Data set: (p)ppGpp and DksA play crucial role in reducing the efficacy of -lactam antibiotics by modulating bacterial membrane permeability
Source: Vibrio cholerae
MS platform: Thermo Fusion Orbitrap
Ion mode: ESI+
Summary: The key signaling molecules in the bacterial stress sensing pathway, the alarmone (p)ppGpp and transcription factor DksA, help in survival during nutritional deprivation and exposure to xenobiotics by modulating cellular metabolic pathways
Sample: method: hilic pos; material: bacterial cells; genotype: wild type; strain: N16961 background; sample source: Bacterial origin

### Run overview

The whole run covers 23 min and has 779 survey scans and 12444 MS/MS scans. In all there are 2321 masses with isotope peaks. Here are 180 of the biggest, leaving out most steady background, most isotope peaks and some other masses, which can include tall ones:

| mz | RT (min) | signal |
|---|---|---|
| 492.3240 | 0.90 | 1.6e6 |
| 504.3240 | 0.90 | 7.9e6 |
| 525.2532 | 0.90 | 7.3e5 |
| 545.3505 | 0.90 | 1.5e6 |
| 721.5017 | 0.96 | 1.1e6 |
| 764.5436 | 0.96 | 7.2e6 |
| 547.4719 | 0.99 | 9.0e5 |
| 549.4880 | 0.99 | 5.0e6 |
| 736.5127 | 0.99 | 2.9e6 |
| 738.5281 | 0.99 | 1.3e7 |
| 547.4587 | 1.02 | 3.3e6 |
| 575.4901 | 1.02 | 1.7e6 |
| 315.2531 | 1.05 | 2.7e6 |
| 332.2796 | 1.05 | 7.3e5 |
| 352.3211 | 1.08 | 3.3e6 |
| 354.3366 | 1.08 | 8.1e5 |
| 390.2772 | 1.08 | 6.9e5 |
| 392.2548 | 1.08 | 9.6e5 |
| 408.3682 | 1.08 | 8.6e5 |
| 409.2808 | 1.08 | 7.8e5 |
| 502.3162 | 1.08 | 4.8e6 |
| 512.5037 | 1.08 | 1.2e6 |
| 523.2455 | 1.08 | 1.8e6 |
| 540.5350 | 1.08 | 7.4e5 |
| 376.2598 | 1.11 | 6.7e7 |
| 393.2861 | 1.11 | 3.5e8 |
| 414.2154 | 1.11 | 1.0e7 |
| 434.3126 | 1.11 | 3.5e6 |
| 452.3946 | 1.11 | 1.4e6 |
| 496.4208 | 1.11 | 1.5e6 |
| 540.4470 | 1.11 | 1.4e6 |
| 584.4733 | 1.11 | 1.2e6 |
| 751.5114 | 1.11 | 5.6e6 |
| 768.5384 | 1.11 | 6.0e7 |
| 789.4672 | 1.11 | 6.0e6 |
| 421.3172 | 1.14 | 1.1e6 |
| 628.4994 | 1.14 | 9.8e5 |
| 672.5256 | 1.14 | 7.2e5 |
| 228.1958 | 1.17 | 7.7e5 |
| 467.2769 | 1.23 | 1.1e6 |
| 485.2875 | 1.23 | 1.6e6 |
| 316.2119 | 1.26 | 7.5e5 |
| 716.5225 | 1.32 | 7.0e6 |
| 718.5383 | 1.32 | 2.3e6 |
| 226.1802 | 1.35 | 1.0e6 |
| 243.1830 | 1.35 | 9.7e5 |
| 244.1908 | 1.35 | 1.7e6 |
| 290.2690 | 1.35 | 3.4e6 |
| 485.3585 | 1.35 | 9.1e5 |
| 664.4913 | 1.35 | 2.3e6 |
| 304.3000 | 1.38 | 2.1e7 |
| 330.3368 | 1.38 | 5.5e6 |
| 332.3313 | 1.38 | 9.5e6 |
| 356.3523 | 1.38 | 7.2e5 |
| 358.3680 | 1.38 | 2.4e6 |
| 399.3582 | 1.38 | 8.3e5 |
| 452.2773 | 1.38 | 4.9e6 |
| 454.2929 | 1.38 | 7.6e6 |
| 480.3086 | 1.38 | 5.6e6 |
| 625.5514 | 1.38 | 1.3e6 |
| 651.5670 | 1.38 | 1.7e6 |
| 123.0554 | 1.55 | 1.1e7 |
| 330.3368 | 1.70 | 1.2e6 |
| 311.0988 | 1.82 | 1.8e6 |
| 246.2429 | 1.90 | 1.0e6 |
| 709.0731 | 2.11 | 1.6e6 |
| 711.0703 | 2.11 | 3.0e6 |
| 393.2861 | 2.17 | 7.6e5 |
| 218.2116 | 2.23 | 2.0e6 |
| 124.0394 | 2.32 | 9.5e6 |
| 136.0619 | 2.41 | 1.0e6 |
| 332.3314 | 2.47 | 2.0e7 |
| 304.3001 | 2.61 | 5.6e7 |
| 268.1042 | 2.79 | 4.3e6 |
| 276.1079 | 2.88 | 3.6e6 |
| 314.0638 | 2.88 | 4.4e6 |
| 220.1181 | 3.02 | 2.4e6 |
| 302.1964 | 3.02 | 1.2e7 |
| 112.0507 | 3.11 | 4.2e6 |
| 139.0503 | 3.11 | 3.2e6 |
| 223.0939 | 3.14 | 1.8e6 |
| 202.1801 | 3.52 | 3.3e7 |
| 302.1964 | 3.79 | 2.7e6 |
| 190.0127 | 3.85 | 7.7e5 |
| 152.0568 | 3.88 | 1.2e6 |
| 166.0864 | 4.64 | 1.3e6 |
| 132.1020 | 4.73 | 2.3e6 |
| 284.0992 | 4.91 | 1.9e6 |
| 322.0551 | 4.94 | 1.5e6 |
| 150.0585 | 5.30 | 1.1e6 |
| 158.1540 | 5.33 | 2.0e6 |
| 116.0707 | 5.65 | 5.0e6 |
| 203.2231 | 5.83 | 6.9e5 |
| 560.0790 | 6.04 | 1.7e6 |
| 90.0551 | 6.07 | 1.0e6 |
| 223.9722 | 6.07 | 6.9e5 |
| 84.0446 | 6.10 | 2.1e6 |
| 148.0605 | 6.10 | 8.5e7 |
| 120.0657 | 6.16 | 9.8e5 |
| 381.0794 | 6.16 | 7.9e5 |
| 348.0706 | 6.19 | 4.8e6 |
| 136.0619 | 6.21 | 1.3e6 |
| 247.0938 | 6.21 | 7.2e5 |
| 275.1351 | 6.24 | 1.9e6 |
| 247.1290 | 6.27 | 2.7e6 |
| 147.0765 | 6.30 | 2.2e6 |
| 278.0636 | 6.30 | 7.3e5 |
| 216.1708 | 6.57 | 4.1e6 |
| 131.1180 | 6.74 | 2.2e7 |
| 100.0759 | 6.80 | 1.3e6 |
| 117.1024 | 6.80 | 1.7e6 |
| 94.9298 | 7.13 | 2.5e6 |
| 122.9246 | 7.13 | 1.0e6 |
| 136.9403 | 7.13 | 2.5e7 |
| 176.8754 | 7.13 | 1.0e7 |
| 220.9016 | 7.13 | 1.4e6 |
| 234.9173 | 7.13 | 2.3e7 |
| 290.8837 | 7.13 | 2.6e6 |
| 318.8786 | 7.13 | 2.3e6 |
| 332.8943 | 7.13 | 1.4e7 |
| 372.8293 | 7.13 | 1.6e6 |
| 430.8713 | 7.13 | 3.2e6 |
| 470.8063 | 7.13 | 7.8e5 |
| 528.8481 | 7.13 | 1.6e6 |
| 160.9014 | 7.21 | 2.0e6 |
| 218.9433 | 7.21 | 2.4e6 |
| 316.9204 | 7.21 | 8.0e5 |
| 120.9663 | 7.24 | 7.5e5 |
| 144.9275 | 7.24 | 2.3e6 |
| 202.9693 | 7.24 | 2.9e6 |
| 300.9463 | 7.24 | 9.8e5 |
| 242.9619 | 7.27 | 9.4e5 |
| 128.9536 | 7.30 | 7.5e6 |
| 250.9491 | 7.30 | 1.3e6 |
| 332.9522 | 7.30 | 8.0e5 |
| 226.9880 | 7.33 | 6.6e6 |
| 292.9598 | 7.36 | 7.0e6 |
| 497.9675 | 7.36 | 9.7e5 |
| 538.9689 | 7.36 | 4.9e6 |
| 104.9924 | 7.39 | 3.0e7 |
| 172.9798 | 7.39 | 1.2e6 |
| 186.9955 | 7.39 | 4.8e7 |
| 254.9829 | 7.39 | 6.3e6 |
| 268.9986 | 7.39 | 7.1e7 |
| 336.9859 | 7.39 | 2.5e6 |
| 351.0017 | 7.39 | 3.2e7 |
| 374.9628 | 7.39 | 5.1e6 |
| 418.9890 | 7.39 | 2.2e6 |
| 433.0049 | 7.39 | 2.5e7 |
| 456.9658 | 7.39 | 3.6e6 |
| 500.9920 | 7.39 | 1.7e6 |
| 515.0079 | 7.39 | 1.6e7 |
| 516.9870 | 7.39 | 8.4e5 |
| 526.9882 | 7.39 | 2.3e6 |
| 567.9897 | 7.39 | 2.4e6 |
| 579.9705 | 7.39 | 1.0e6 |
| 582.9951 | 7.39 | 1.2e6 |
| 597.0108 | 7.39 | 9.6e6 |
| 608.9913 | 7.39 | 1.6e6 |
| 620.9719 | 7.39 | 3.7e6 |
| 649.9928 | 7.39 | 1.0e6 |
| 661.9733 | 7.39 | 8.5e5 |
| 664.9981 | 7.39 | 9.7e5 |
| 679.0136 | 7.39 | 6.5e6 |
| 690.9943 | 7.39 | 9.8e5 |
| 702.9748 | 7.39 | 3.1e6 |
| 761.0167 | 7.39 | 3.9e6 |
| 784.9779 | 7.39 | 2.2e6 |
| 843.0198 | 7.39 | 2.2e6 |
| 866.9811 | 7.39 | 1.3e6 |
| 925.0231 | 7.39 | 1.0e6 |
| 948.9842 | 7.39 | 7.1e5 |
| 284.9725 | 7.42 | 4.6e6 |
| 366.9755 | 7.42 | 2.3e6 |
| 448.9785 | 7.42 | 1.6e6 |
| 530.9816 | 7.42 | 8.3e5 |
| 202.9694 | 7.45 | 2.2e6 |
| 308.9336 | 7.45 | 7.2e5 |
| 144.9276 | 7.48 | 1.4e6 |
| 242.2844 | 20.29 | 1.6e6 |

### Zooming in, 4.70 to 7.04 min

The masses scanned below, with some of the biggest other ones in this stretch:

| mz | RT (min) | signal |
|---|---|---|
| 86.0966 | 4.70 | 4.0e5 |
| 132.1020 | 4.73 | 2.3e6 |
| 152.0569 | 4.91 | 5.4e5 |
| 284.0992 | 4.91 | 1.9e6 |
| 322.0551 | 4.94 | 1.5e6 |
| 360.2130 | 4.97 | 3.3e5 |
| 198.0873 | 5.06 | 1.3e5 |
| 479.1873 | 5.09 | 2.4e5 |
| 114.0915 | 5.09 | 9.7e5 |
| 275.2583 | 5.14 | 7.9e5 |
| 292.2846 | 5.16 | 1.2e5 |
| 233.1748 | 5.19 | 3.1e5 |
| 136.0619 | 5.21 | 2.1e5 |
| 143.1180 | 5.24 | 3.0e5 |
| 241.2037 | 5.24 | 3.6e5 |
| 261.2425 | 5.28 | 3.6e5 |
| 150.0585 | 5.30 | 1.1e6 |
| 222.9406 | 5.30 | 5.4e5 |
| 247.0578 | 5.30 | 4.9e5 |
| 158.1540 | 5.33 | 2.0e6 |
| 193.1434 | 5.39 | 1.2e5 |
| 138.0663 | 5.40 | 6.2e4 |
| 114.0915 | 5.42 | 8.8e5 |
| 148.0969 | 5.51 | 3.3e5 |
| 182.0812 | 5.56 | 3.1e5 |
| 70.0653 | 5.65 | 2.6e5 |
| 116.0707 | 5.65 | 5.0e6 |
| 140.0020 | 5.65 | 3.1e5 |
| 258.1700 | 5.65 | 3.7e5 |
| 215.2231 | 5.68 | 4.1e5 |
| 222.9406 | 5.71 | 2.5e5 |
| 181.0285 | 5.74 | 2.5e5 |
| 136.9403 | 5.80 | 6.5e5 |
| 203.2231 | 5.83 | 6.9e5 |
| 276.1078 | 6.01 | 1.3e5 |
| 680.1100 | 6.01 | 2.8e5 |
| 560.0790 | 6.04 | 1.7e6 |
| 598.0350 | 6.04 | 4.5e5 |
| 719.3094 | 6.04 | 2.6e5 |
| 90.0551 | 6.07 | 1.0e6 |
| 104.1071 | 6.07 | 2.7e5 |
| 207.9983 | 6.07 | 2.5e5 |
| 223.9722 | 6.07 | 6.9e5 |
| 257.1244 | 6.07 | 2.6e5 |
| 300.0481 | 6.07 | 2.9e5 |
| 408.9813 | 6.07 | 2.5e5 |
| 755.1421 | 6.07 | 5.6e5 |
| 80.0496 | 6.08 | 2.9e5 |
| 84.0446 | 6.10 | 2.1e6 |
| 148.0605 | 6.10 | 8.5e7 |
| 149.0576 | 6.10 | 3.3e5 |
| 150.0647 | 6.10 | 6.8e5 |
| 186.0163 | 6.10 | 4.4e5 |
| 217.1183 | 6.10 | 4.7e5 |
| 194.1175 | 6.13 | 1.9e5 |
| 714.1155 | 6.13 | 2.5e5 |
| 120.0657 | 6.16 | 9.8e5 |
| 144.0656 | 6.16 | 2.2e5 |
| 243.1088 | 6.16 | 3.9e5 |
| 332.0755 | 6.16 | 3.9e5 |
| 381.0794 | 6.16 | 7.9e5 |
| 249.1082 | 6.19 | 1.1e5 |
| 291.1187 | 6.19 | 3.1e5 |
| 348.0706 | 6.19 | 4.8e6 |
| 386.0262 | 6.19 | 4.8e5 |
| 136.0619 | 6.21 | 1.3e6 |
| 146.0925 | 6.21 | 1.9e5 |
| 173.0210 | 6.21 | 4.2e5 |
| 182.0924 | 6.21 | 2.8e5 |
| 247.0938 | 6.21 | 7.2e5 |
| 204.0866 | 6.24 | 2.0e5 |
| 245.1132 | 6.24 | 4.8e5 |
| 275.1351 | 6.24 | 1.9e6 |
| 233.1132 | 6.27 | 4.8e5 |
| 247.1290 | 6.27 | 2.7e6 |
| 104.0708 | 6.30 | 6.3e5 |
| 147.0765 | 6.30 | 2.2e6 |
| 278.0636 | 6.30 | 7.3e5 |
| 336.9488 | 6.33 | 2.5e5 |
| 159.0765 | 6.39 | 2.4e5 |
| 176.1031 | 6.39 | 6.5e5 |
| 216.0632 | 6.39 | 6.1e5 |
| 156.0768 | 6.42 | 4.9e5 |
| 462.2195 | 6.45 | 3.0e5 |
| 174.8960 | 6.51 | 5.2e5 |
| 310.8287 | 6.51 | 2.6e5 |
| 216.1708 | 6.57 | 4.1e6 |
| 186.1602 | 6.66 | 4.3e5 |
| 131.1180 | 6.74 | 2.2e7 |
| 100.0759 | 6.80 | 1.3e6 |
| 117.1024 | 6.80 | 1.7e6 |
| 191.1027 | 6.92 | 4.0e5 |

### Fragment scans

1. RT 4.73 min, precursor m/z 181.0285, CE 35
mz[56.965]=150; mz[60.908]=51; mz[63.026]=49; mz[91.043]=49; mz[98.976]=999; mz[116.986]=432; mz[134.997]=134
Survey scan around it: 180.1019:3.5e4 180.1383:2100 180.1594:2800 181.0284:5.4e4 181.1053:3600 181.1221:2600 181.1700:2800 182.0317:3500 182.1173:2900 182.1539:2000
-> Likely inorganic or metal-containing ion. Estimated probability 0.80.

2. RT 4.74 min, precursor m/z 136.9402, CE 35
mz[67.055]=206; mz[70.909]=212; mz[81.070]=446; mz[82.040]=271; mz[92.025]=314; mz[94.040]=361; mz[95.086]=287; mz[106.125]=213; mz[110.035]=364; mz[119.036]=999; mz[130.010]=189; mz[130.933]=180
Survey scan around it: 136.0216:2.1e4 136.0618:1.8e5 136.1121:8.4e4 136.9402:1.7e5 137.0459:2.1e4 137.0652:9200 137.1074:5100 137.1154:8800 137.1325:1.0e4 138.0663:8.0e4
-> Unknown.

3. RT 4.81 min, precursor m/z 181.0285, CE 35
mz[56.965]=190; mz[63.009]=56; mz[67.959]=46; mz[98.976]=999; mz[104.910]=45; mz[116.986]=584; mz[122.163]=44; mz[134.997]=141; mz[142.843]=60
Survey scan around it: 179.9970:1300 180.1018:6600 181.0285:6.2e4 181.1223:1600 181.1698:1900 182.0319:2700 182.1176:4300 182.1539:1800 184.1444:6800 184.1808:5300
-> Likely inorganic or metal-containing ion. Estimated probability 0.80.

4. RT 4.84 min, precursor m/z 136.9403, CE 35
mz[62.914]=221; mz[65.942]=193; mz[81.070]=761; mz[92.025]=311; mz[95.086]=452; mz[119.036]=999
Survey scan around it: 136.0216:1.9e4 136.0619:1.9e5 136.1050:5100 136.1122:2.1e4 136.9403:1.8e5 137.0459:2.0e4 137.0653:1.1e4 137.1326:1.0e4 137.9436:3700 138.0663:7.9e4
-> Unknown.

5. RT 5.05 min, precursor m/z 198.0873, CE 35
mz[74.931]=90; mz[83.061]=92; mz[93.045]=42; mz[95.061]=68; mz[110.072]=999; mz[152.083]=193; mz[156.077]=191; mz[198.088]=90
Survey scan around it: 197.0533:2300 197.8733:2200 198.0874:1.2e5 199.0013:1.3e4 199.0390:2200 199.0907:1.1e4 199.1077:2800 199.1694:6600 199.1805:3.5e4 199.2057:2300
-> C8H11N3O3, seen as [M+H]+. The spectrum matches N-Acetylhistidine, CC(=O)NC(Cc1c[nH]cn1)C(=O)O (MSI level 2). Class: Organic acids and derivatives / Carboxylic acids and derivatives.
Peaks:
- 83.061: C4H7N2+
- 93.045: C5H5N2+
- 95.061: C5H7N2+
- 110.072: C5H8N3+ histidine immonium
- 152.083: C7H10N3O+ (CH2O2 lost)
- 156.077: C6H10N3O2+ (C2H2O lost)
- 198.088: precursor

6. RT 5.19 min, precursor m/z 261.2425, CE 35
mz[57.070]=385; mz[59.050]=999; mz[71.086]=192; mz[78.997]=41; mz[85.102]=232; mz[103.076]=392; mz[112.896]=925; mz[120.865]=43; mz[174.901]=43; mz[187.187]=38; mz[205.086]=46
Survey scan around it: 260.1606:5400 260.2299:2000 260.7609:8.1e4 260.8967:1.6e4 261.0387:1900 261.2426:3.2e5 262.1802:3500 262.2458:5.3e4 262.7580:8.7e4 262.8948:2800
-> Likely formula C15H32O3 ([M+H]+, ion C15H33O3+). Estimated probability 0.96. Class: Organooxygen compounds.
Chance of each structure for C15H32O3 [M+H]+:
- 1-[2-(2-methoxyethoxy)ethoxy]decane, CCCCCCCCCCOCCOCCOC: 0.45
- none of these: 0.55
Peaks:
- 57.070: C4H9+
- 59.050: C3H7O+
- 71.086: C5H11+
- 85.102: C6H13+
- 103.076: C5H11O2+

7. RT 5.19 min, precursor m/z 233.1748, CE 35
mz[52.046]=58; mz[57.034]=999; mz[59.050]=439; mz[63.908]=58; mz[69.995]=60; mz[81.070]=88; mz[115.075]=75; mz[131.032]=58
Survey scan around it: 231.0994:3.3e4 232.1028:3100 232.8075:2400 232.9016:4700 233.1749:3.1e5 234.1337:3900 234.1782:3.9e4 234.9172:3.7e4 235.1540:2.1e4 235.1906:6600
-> The ion is C12H25O4+. Estimated probability 0.98.
Chance of each structure:
- C=CCOCC(C)OCC(C)OCC(C)O as [M+H]+: 0.05
- Tetrapropylene glycol, CC(O)COC(C)COC(C)COC(C)CO as [M+H-H2O]+: 0.05
- none of these: 0.90
Peaks:
- 57.034: C3H5O+
- 59.050: C3H7O+
- 81.070: C6H9+
- 115.075: C6H11O2+

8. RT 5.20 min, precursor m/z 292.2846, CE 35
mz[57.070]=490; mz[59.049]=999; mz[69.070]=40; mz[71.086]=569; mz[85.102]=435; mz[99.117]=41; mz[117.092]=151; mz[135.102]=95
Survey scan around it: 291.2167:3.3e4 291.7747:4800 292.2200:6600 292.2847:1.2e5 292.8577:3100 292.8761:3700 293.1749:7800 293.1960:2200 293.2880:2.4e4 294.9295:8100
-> Likely formula C16H34O3 ([M+NH4]+, ion C16H38NO3+). Estimated probability 0.95.
Peaks:
- 57.070: C4H9+
- 59.049: C3H7O+
- 69.070: C5H9+
- 71.086: C5H11+
- 85.102: C6H13+
- 99.117: C7H15+
- 117.092: C6H13O2+
- 135.102: C6H15O3+

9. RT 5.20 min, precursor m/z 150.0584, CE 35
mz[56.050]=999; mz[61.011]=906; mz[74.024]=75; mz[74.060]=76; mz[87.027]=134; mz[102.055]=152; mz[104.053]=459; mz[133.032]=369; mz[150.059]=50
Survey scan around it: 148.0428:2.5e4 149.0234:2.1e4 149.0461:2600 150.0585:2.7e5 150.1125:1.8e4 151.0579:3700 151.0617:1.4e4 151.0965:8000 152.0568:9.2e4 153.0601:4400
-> [M+H]+, C5H11NO2S, CSCCC(N)C(=O)O, Methionine [level 2].
Peaks:
- 56.050: C3H6N+ (C2H6O2S lost)
- 61.011: C2H5S+ (C3H7NO2 lost)
- 74.024: C2H4NO2+ (C3H8S lost)
- 74.060: C3H8NO+ (C2H4OS lost)
- 87.027: C4H7S+ (CH5NO2 lost)
- 102.055: C4H8NO2+ (CH4S lost)
- 104.053: C4H10NS+ (CH2O2 lost)
- 133.032: C5H9O2S+ (NH3 lost)
- 150.059: precursor

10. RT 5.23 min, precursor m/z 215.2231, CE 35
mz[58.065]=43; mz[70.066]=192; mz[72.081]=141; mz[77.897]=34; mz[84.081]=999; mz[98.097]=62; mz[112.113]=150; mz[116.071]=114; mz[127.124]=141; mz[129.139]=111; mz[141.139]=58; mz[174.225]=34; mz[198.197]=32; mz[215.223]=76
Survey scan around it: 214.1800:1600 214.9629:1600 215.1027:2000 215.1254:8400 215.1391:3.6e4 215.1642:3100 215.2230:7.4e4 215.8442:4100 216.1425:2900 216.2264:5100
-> Likely formula C11H26N4 ([M+H]+, ion C11H27N4+). Estimated probability 0.97.
Chance of each structure for C11H26N4 [M+H]+:
- C=NCCCNCCCCNCCCN: 0.23
- 1,4,8,12-tetrazacyclopentadecane, C1CNCCCNCCNCCCNC1: 0.06
- 1,4,7,11-tetrazacyclopentadecane, C1CCNCCNCCNCCCNC1: 0.04
- none of these: 0.67
Peaks:
- 58.065: C3H8N+
- 70.066: C4H8N+
- 72.081: C4H10N+
- 84.081: C5H10N+
- 98.097: C6H12N+
- 112.113: C7H14N+
- 127.124: C7H15N2+ (C4H12N2 lost)
- 129.139: C7H17N2+ (C4H10N2 lost)
- 141.139: C8H17N2+ (C3H10N2 lost)
- 215.223: precursor

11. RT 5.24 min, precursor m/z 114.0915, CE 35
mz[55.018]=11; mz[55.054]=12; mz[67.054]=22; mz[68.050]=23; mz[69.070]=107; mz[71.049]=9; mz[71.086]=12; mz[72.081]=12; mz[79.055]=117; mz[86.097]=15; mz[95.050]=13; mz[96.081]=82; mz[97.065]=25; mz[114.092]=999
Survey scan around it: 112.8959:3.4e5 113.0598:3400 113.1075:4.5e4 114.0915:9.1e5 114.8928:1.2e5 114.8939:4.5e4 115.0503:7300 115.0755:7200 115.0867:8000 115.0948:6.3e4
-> The ion is C6H12NO+. Estimated probability 1.00.
Peaks:
- 55.018: C3H3O+ (C3H9N lost)
- 55.054: C4H7+ (C2H5NO lost)
- 67.054: C5H7+ (CH5NO lost)
- 68.050: C4H6N+ (C2H6O lost)
- 69.070: C5H9+ (CH3NO lost)
- 71.049: C4H7O+ (C2H5N lost)
- 71.086: C5H11+ (HNCO lost)
- 72.081: C4H10N+ (C2H2O lost)
- 79.055: C6H7+ (H2O + NH3 lost)
- 86.097: C5H12N+ (CO lost)
- 96.081: C6H10N+ (H2O lost)
- 97.065: C6H9O+ (NH3 lost)
- 114.092: precursor

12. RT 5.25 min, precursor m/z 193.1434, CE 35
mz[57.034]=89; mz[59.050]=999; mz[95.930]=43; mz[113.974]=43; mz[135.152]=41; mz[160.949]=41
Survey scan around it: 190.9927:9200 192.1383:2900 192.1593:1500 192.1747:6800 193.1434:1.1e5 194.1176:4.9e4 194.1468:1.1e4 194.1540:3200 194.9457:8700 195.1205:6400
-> Likely formula C9H20O4 ([M+H]+, ion C9H21O4+). Estimated probability 0.97.
Chance of each structure for C9H20O4 [M+H]+:
- 2-[2-(2-hydroxypropoxy)propoxy]propan-1-ol, CC(O)COC(C)COC(C)CO: 0.19
- 1-[2-(2-hydroxypropoxy)propoxy]propan-2-ol, CC(O)COCC(C)OCC(C)O: 0.10
- 3-[3-(3-hydroxypropoxy)propoxy]propan-1-ol, OCCCOCCCOCCCO: 0.07
- none of these: 0.64
Peaks:
- 57.034: C3H5O+
- 59.050: C3H7O+

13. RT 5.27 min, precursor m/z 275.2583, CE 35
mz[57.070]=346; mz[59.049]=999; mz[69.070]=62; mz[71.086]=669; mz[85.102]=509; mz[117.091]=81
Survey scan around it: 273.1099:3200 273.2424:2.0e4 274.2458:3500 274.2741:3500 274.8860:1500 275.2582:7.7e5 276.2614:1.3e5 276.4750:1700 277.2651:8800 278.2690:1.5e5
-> Likely formula C16H34O3 ([M+H]+, ion C16H35O3+). Estimated probability 0.99.
Chance of each structure for C16H34O3 [M+H]+:
- 1-(1-decoxypropan-2-yloxy)propan-2-ol, CCCCCCCCCCOCC(C)OCC(C)O: 0.11
- CC(C)CCCC(C)CCOCC(C)OCC(C)O (in silico): 0.08
- none of these: 0.81
Peaks:
- 57.070: C4H9+
- 59.049: C3H7O+
- 69.070: C5H9+
- 71.086: C5H11+
- 85.102: C6H13+
- 117.091: C6H13O2+

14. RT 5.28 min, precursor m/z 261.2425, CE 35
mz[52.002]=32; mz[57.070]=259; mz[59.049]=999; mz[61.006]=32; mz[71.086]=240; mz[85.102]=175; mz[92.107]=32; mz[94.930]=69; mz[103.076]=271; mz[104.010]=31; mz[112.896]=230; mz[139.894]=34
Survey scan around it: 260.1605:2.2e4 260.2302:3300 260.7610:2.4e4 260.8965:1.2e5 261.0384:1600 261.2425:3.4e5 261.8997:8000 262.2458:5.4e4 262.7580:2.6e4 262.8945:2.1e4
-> Likely formula C15H32O3 ([M+H]+, ion C15H33O3+). Estimated probability 0.97. Class: Organooxygen compounds.
Chance of each structure for C15H32O3 [M+H]+:
- 1-[2-(2-methoxyethoxy)ethoxy]decane, CCCCCCCCCCOCCOCCOC: 0.45
- none of these: 0.55
Peaks:
- 57.070: C4H9+
- 59.049: C3H7O+
- 71.086: C5H11+
- 85.102: C6H13+
- 103.076: C5H11O2+

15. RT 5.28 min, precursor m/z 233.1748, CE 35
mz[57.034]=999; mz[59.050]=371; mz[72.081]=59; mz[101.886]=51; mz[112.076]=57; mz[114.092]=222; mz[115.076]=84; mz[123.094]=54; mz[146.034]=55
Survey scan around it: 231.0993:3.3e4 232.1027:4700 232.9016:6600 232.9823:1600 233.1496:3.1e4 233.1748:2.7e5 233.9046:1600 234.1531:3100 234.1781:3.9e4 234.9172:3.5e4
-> The ion is C12H25O4+. Estimated probability 0.99.
Chance of each structure:
- C=CCOCC(C)OCC(C)OCC(C)O as [M+H]+: 0.15
- Tetrapropylene glycol, CC(O)COC(C)COC(C)COC(C)CO as [M+H-H2O]+: 0.05
- none of these: 0.80
Peaks:
- 57.034: C3H5O+
- 59.050: C3H7O+
- 115.076: C6H11O2+

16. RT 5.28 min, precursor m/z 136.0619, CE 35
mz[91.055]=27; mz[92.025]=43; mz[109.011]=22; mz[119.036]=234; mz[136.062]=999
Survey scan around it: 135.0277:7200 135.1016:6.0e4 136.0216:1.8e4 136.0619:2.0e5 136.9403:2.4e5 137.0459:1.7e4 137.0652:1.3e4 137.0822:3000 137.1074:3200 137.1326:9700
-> The ion is C5H6N5+. Estimated probability 1.00.
Peaks:
- 92.025: C4H2N3+ (CH4N2 lost)
- 119.036: C5H3N4+ (NH3 lost)
- 136.062: precursor

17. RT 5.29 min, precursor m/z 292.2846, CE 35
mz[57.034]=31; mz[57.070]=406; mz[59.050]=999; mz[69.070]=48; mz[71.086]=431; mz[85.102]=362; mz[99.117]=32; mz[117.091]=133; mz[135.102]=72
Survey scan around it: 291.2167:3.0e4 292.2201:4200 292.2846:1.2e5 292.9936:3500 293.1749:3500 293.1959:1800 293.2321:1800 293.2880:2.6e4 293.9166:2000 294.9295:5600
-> Likely formula C16H34O3 ([M+NH4]+, ion C16H38NO3+). Estimated probability 0.95.
Peaks:
- 57.070: C4H9+
- 59.050: C3H7O+
- 69.070: C5H9+
- 71.086: C5H11+
- 85.102: C6H13+
- 117.091: C6H13O2+
- 135.102: C6H15O3+

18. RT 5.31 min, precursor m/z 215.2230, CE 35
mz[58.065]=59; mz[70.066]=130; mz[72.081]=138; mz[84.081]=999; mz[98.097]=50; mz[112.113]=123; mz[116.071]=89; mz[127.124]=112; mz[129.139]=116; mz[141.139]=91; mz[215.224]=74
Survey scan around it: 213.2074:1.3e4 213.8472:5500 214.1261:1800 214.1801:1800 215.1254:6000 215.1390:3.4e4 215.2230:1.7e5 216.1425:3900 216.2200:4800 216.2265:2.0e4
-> Likely formula C11H26N4 ([M+H]+, ion C11H27N4+). Estimated probability 0.98. Class: Organonitrogen compounds.
Chance of each structure for C11H26N4 [M+H]+:
- C=NCCCNCCCCNCCCN: 0.23
- 1,4,8,12-tetrazacyclopentadecane, C1CNCCCNCCNCCCNC1: 0.06
- 1,4,7,11-tetrazacyclopentadecane, C1CCNCCNCCNCCCNC1: 0.04
- none of these: 0.67
Peaks:
- 58.065: C3H8N+
- 70.066: C4H8N+
- 72.081: C4H10N+
- 84.081: C5H10N+
- 98.097: C6H12N+
- 112.113: C7H14N+
- 127.124: C7H15N2+ (C4H12N2 lost)
- 129.139: C7H17N2+ (C4H10N2 lost)
- 141.139: C8H17N2+ (C3H10N2 lost)
- 215.224: precursor

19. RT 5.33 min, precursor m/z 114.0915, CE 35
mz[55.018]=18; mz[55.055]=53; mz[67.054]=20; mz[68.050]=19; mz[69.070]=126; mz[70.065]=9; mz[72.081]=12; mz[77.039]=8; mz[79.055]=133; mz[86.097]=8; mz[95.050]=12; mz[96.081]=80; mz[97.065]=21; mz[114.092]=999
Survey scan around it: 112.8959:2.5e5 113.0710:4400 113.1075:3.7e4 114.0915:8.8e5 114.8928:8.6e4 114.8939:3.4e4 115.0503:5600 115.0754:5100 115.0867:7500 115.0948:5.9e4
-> The ion is C6H12NO+. Estimated probability 1.00.
Peaks:
- 55.018: C3H3O+ (C3H9N lost)
- 55.055: C4H7+ (C2H5NO lost)
- 67.054: C5H7+ (CH5NO lost)
- 68.050: C4H6N+ (C2H6O lost)
- 69.070: C5H9+ (CH3NO lost)
- 70.065: C4H8N+ (C2H4O lost)
- 72.081: C4H10N+ (C2H2O lost)
- 79.055: C6H7+ (H2O + NH3 lost)
- 86.097: C5H12N+ (CO lost)
- 96.081: C6H10N+ (H2O lost)
- 97.065: C6H9O+ (NH3 lost)
- 114.092: precursor

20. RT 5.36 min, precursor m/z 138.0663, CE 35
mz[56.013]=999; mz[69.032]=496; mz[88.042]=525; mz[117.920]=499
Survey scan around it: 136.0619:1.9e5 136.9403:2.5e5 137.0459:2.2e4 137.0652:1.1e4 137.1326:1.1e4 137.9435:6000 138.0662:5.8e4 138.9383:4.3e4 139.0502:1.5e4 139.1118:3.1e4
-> The ion is C6H8N3O+. Estimated probability 0.93.
Peaks:
- 56.013: C2H2NO+ (C4H6N2 lost)

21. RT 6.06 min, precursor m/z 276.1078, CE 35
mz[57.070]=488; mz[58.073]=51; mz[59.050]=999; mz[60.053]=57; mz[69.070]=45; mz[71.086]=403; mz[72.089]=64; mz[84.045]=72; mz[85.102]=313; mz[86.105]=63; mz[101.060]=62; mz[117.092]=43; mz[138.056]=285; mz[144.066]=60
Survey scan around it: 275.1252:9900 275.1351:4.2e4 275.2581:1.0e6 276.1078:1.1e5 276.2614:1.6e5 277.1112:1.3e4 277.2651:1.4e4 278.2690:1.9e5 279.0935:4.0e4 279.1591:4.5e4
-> Best ion formula, uncertain: C11H18NO7+. Estimated probability 0.77. The spectrum may be mixed.
Chance of each structure:
- CC(O)=NC1C2OCC(O2)C(O)C1OC(C)C(=O)O as [M+H]+: 0.24
- N-Acetylmuramic Acid, CC(=O)NC1C(O)OC(CO)C(O)C1OC(C)C(=O)O as [M+H-H2O]+: 0.21
- C=CC(=O)N(C(C)=O)C1C(O)OC(CO)C(O)C1O as [M+H]+: 0.04
- none of these: 0.51
Peaks:
- 57.070: C4H9+
- 59.050: C3H7O+
- 69.070: C5H9+
- 71.086: C5H11+
- 84.045: C4H6NO+
- 85.102: C6H13+
- 101.060: C5H9O2+
- 117.092: C6H13O2+
- 138.056: C7H8NO2+
- 144.066: C6H10NO3+

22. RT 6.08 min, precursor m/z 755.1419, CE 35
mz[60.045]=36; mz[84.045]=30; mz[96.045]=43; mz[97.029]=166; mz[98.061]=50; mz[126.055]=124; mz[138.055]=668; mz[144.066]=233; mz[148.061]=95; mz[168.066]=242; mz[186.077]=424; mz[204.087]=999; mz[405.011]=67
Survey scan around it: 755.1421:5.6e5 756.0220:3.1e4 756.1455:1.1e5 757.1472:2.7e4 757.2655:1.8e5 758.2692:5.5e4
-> Formula candidates: C30H31N2O21+, score 0.25. Fragments with one fitting formula: 168.066 C8H10NO3+, 148.061 C5H10NO4+, 144.066 C6H10NO3+, 138.055 C7H8NO2+, 126.055 C6H8NO2+, 98.061 C5H8NO+, 97.029 C5H5O2+.

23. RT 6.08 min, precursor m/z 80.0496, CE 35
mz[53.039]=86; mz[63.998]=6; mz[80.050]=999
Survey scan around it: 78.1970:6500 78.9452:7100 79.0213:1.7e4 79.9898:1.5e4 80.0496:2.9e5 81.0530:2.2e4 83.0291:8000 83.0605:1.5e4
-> The ion is C5H6N+. Estimated probability 0.98.
Peaks:
- 53.039: C4H5+ (HCN lost)
- 80.050: precursor

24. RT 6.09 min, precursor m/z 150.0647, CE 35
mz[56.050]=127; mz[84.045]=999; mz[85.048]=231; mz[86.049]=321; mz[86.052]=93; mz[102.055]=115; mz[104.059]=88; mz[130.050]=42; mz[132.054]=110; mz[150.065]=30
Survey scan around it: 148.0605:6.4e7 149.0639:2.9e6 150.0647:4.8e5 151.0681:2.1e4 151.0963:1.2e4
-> Precursor loses H2O to 132.054, CH2O2 + H2O to 86.049. Fragments with one fitting formula: 102.055 C4H8NO2+, 84.045 C4H6NO+, 56.050 C3H6N+. Commonly read as 84.045 (glutamate or glutamine fragment), though other structures fit.

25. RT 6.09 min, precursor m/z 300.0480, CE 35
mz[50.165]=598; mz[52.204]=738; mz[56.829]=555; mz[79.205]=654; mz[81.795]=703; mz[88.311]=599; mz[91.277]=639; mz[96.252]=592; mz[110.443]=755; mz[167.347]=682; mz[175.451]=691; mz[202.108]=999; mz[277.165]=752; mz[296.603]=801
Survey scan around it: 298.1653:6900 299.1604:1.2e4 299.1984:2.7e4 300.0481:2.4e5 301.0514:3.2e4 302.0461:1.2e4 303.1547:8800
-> The ion is C10H15KNO7+. This ion alone may not settle the call. Much of the strong signal is not assigned to this ion.

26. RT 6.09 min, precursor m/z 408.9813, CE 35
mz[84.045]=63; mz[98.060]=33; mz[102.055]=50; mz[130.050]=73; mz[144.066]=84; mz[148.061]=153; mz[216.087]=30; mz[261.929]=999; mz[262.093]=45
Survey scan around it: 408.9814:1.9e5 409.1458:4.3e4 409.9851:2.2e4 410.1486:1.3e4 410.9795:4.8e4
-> Fragments with one fitting formula: 148.061 C5H10NO4+, 144.066 C6H10NO3+, 130.050 C5H8NO3+, 102.055 C4H8NO2+, 84.045 C4H6NO+.

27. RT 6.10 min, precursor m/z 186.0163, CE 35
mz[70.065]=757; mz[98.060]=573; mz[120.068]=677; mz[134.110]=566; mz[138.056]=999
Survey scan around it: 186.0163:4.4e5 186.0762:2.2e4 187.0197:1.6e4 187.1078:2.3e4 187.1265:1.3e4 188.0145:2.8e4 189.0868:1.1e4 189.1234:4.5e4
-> The ion is C5H9KNO4+. This ion alone may not settle the call. Much of the strong signal is not assigned to this ion.

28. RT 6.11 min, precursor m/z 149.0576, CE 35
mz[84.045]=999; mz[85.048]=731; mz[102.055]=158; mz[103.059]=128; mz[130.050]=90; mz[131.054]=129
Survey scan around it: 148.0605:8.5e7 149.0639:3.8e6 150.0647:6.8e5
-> Fragments with one fitting formula: 102.055 C4H8NO2+, 84.045 C4H6NO+. Commonly read as 84.045 (glutamate or glutamine fragment), though other structures fit. The spectrum may be mixed.

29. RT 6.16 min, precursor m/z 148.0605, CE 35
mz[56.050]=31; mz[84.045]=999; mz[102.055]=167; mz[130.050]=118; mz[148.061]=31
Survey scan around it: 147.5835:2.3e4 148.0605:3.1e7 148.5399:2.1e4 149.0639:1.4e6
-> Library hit: glutamic acid; C5H9NO4; [M+H]+; NC(CCC(=O)O)C(=O)O. Belongs to Carboxylic acids and derivatives.
Peaks:
- 56.050: C3H6N+ (C2H4O4 lost)
- 84.045: C4H6NO+ (CH2O2 + H2O lost)
- 102.055: C4H8NO2+ (CH2O2 lost)
- 130.050: C5H8NO3+ (H2O lost)
- 148.061: precursor

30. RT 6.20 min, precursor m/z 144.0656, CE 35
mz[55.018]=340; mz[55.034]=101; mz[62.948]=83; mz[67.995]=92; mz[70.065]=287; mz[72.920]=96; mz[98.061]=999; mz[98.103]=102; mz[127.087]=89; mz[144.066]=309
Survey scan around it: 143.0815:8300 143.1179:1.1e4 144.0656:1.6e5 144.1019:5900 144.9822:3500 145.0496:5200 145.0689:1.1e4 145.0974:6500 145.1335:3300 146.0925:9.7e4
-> The ion is C6H10NO3+. Estimated probability 1.00.
Peaks:
- 55.018: C3H3O+ (C3H7NO2 lost)
- 70.065: C4H8N+ (C2H2O3 lost)
- 98.061: C5H8NO+ (CH2O2 lost)
- 144.066: precursor

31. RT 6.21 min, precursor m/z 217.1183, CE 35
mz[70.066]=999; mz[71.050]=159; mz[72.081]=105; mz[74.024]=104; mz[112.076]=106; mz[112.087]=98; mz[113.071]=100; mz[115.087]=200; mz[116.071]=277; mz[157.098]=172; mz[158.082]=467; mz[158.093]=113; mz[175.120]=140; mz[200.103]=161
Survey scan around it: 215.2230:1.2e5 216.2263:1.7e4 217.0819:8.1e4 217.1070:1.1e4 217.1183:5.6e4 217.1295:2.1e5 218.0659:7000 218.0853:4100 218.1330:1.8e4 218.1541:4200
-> Likely formula C9H16N2O4 ([M+H]+, ion C9H17N2O4+). Estimated probability 0.93. Class: Carboxylic acids and derivatives.
Chance of each structure for C9H16N2O4 [M+H]+:
- 2,5-Bis(acetylamino)pentanoic acid, CC(=O)NCCCC(NC(C)=O)C(=O)O: 0.14
- 5-amino-2-(diacetylamino)pentanoic acid, CC(=O)N(C(C)=O)C(CCCN)C(=O)O: 0.04
- none of these: 0.82
Peaks:
- 70.066: C4H8N+
- 71.050: C4H7O+
- 72.081: C4H10N+
- 74.024: C2H4NO2+
- 112.076: C6H10NO+
- 113.071: C5H9N2O+
- 115.087: C5H11N2O+
- 116.071: C5H10NO2+
- 157.098: C7H13N2O2+ (C2H4O2 lost)
- 158.082: C7H12NO3+ (C2H5NO lost)

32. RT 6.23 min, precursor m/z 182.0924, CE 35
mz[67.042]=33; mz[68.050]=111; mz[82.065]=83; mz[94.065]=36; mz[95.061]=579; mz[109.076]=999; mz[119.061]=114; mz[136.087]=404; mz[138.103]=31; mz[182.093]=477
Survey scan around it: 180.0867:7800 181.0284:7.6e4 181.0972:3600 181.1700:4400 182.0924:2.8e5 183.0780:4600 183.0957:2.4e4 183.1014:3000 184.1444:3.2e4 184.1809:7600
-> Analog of histidine (NC(Cc1cnc[nH]1)C(=O)O); mass difference +26.0157, +C2H2. (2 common, 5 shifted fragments) Likely C8H11N3O2, observed as [M+H]+. The formula is firmer than the structure.
Peaks:
- 68.050: C4H6N+
- 82.065: C5H8N+
- 94.065: C6H8N+ (C2H4N2O2 lost)
- 95.061: C5H7N2+ (C3H5NO2 lost)
- 109.076: C6H9N2+ (C2H3NO2 lost)
- 119.061: C7H7N2+ (CH5NO2 lost)
- 136.087: C7H10N3+ (CH2O2 lost)
- 182.093: precursor

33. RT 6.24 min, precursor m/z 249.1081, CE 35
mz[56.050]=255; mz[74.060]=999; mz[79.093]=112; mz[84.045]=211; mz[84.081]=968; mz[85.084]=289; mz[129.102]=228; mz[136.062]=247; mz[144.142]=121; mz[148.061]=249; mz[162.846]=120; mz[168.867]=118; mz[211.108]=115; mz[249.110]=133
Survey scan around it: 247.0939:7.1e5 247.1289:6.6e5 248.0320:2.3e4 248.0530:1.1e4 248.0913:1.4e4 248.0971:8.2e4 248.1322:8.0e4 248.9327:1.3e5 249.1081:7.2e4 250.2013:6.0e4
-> Likely formula C9H16N2O6 ([M+H]+, ion C9H17N2O6+). Estimated probability 0.94. Class: Carboxylic acids and derivatives.
Chance of each structure for C9H16N2O6 [M+H]+:
- Thr-Glu, CC(O)C(N)C(=O)NC(CCC(=O)O)C(=O)O: 0.52
- gamma-glutamylthreonine, CC(O)C(NC(=O)CCC(N)C(=O)O)C(=O)O: 0.05
- none of these: 0.43
Peaks:
- 56.050: C3H6N+
- 74.060: C3H8NO+
- 84.045: C4H6NO+
- 84.081: C5H10N+
- 129.102: C6H13N2O+
- 148.061: C5H10NO4+
- 249.110: precursor

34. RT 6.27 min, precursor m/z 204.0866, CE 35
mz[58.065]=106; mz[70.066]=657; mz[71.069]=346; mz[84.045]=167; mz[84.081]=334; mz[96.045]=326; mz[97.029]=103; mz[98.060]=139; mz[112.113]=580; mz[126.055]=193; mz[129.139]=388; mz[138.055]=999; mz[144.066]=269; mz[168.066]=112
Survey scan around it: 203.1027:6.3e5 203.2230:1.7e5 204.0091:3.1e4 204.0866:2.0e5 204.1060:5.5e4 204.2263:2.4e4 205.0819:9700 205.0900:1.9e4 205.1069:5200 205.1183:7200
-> The ion is C8H14NO5+. Estimated probability 1.00.
Peaks:
- 58.065: C3H8N+
- 70.066: C4H8N+
- 84.045: C4H6NO+
- 84.081: C5H10N+
- 96.045: C5H6NO+
- 97.029: C5H5O2+
- 98.060: C5H8NO+
- 126.055: C6H8NO2+ (C2H6O3 lost)
- 138.055: C7H8NO2+
- 144.066: C6H10NO3+ (C2H4O2 lost)
- 168.066: C8H10NO3+ (2 H2O lost)

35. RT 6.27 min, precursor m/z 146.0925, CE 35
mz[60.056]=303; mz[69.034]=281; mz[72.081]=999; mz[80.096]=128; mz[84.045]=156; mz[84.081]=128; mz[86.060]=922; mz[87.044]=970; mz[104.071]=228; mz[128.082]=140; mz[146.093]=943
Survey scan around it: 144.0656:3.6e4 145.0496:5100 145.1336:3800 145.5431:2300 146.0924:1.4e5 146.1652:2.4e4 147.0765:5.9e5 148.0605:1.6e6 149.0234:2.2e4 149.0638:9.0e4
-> Likely formula C5H11N3O2 ([M+H]+, ion C5H12N3O2+). Estimated probability 0.99.
Chance of each structure for C5H11N3O2 [M+H]+:
- 4-guanidinobutanoic acid, NC(N)=NCCCC(=O)O: 0.43
- 4-(hydrazinylmethylideneamino)butanoic acid, NN=CNCCCC(=O)O: 0.09
- none of these: 0.48
Peaks:
- 69.034: C4H5O+ (CH7N3O lost)
- 72.081: C4H10N+ (CH2N2O2 lost)
- 84.045: C4H6NO+ (CH6N2O lost)
- 86.060: C4H8NO+ (CH4N2O lost)
- 87.044: C4H7O2+ (CH5N3 lost)
- 104.071: C4H10NO2+ (CH2N2 lost)
- 128.082: C5H10N3O+ (H2O lost)
- 146.093: precursor

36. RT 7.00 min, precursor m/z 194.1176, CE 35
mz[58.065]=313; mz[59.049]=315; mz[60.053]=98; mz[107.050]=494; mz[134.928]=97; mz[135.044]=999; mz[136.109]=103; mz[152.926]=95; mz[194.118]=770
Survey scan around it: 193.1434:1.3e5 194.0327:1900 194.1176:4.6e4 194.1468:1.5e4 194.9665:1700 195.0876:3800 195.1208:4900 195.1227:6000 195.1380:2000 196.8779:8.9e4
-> The ion is C11H16NO2+. Estimated probability 1.00.
Chance of each structure for C11H16NO2 [M]+:
- (4-carboxyphenyl)methyl-trimethylazanium, C[N+](C)(C)Cc1ccc(C(=O)O)cc1: 0.33
- none of these: 0.67
Peaks:
- 58.065: C3H8N+
- 59.049: C3H7O+
- 107.050: C7H7O+ (C4H9NO lost)
- 135.044: C8H7O2+ (C3H9N lost)
- 194.118: precursor

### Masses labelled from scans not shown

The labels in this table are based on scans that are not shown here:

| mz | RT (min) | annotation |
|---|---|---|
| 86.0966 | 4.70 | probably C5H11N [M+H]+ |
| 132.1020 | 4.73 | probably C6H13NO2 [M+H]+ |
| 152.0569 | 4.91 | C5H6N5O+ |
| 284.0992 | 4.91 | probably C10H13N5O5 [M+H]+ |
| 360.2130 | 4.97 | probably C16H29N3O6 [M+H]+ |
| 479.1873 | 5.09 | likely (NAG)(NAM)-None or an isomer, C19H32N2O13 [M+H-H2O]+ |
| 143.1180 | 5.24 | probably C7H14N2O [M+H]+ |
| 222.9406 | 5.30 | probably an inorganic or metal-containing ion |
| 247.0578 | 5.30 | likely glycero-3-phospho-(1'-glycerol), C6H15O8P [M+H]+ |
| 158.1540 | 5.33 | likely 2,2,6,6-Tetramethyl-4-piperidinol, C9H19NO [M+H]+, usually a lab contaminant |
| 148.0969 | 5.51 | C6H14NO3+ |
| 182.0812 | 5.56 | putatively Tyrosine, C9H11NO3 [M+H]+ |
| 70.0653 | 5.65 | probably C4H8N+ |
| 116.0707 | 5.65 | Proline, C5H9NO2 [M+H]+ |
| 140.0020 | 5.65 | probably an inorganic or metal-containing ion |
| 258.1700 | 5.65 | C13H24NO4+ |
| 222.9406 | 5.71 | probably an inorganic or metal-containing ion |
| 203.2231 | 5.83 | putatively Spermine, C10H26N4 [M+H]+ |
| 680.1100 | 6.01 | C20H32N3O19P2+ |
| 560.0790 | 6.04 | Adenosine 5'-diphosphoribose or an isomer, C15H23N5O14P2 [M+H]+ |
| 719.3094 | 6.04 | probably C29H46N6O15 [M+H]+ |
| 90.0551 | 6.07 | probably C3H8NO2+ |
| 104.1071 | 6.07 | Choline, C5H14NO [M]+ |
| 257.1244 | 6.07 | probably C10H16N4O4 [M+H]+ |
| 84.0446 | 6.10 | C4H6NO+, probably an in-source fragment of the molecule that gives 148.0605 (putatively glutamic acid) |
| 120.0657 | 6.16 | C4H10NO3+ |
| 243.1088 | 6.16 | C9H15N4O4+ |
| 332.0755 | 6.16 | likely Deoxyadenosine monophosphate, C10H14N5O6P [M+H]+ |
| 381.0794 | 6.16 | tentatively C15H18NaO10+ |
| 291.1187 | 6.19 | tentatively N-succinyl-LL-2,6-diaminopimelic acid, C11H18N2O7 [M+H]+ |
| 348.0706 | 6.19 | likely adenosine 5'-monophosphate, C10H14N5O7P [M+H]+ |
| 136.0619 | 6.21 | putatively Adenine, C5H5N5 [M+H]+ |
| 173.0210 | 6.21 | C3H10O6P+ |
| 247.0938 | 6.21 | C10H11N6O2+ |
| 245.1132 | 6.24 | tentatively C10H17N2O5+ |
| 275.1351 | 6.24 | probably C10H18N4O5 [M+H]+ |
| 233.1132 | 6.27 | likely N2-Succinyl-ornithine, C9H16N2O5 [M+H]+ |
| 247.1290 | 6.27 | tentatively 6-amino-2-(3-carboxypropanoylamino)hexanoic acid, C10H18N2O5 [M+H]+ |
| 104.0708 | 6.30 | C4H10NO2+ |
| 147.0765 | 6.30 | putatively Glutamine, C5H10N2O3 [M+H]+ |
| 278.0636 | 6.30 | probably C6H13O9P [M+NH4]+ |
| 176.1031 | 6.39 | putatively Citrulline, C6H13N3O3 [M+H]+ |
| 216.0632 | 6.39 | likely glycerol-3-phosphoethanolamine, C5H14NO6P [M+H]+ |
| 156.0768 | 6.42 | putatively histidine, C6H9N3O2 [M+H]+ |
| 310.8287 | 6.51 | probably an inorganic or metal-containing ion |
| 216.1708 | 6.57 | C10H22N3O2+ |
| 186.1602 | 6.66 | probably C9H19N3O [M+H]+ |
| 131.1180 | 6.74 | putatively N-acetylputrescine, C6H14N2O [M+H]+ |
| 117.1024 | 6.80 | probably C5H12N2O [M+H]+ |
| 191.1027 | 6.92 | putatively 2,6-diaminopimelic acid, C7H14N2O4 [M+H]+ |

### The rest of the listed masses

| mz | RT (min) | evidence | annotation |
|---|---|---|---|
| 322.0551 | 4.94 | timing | probably [M+K]+ of the molecule that gives 284.0992 (C10H13N5O5) |
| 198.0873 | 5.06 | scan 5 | putatively N-Acetylhistidine, C8H11N3O3 [M+H]+ |
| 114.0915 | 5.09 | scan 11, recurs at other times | C6H12NO+ (perhaps background, or a peak's tail) |
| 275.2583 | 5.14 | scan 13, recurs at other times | probably C16H34O3 [M+H]+ (perhaps background, or a peak's tail) |
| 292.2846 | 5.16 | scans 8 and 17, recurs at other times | probably C16H34O3 [M+NH4]+ (perhaps background, or a peak's tail) |
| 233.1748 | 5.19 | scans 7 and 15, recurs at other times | C12H25O4+ (perhaps background, or a peak's tail) |
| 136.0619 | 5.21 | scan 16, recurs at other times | C5H6N5+ (perhaps background, or a peak's tail) |
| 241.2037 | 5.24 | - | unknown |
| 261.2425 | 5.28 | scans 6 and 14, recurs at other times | probably C15H32O3 [M+H]+ (perhaps background, or a peak's tail) |
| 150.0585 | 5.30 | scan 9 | putatively Methionine, C5H11NO2S [M+H]+ |
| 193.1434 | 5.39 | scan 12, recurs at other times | probably C9H20O4 [M+H]+ (perhaps background, or a peak's tail) |
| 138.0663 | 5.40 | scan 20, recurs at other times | C6H8N3O+ (perhaps background, or a peak's tail) |
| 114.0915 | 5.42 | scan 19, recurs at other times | C6H12NO+ (perhaps background, or a peak's tail) |
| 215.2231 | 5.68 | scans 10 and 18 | probably C11H26N4 [M+H]+ |
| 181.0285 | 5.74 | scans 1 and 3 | probably an inorganic or metal-containing ion |
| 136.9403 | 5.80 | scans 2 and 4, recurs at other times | unknown (perhaps background, or a peak's tail) |
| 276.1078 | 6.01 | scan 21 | tentatively C11H18NO7+ (the spectrum may be mixed) |
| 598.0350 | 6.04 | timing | probably [M+K]+ of the molecule that gives 560.0790 (Adenosine 5'-diphosphoribose or an isomer) |
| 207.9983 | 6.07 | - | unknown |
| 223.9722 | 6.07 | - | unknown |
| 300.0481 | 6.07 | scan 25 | probably C10H15KNO7+ (the spectrum may be mixed) |
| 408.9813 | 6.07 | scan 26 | unknown |
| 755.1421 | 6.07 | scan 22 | unknown |
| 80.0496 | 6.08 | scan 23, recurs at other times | C5H6N+ (perhaps background, or a peak's tail) |
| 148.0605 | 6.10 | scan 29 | putatively glutamic acid, C5H9NO4 [M+H]+ |
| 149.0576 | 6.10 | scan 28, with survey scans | probably an isotope peak of 148.0605 |
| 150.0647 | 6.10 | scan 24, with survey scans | probably an isotope peak of 148.0605 |
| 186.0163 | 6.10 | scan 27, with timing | probably [M+K]+ of the molecule that gives 148.0605 (putatively glutamic acid) |
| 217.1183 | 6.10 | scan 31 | probably C9H16N2O4 [M+H]+ |
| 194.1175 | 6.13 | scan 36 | C11H16NO2+ |
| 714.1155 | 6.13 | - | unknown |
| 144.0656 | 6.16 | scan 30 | C6H10NO3+ |
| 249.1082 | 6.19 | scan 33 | probably C9H16N2O6 [M+H]+ |
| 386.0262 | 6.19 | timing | probably [M+K]+ of the molecule that gives 348.0706 (likely adenosine 5'-monophosphate) |
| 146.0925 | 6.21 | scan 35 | probably C5H11N3O2 [M+H]+ |
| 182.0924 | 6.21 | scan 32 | probably C8H11N3O2 [M+H]+ |
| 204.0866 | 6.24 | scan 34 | C8H14NO5+ |
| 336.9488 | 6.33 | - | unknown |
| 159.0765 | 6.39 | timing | probably [M+H-NH3]+ of the molecule that gives 176.1031 (putatively Citrulline) |
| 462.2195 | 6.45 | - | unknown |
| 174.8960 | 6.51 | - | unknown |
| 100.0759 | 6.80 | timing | probably [M+H-NH3]+ of the molecule that gives 117.1024 (C5H12N2O) |

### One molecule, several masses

- At 4.91 min, 2 masses probably come from one molecule, C10H13N5O5: 284.0992 [M+H]+ and 322.0551 [M+K]+.
- At 6.04 min, 2 masses probably come from one molecule, Adenosine 5'-diphosphoribose or an isomer (C15H23N5O14P2): 560.0790 [M+H]+ and 598.0350 [M+K]+.
- At 6.10 min, 3 masses probably come from one molecule, putatively glutamic acid (C5H9NO4): 148.0605 [M+H]+, 186.0163 [M+K]+ and 84.0446 fragment.
- At 6.19 min, 2 masses probably come from one molecule, likely adenosine 5'-monophosphate (C10H14N5O7P): 348.0706 [M+H]+ and 386.0262 [M+K]+.
- At 6.39 min, 2 masses probably come from one molecule, putatively Citrulline (C6H13N3O3): 176.1031 [M+H]+ and 159.0765 [M+H-NH3]+.
- At 6.80 min, 2 masses probably come from one molecule, C5H12N2O: 117.1024 [M+H]+ and 100.0759 [M+H-NH3]+.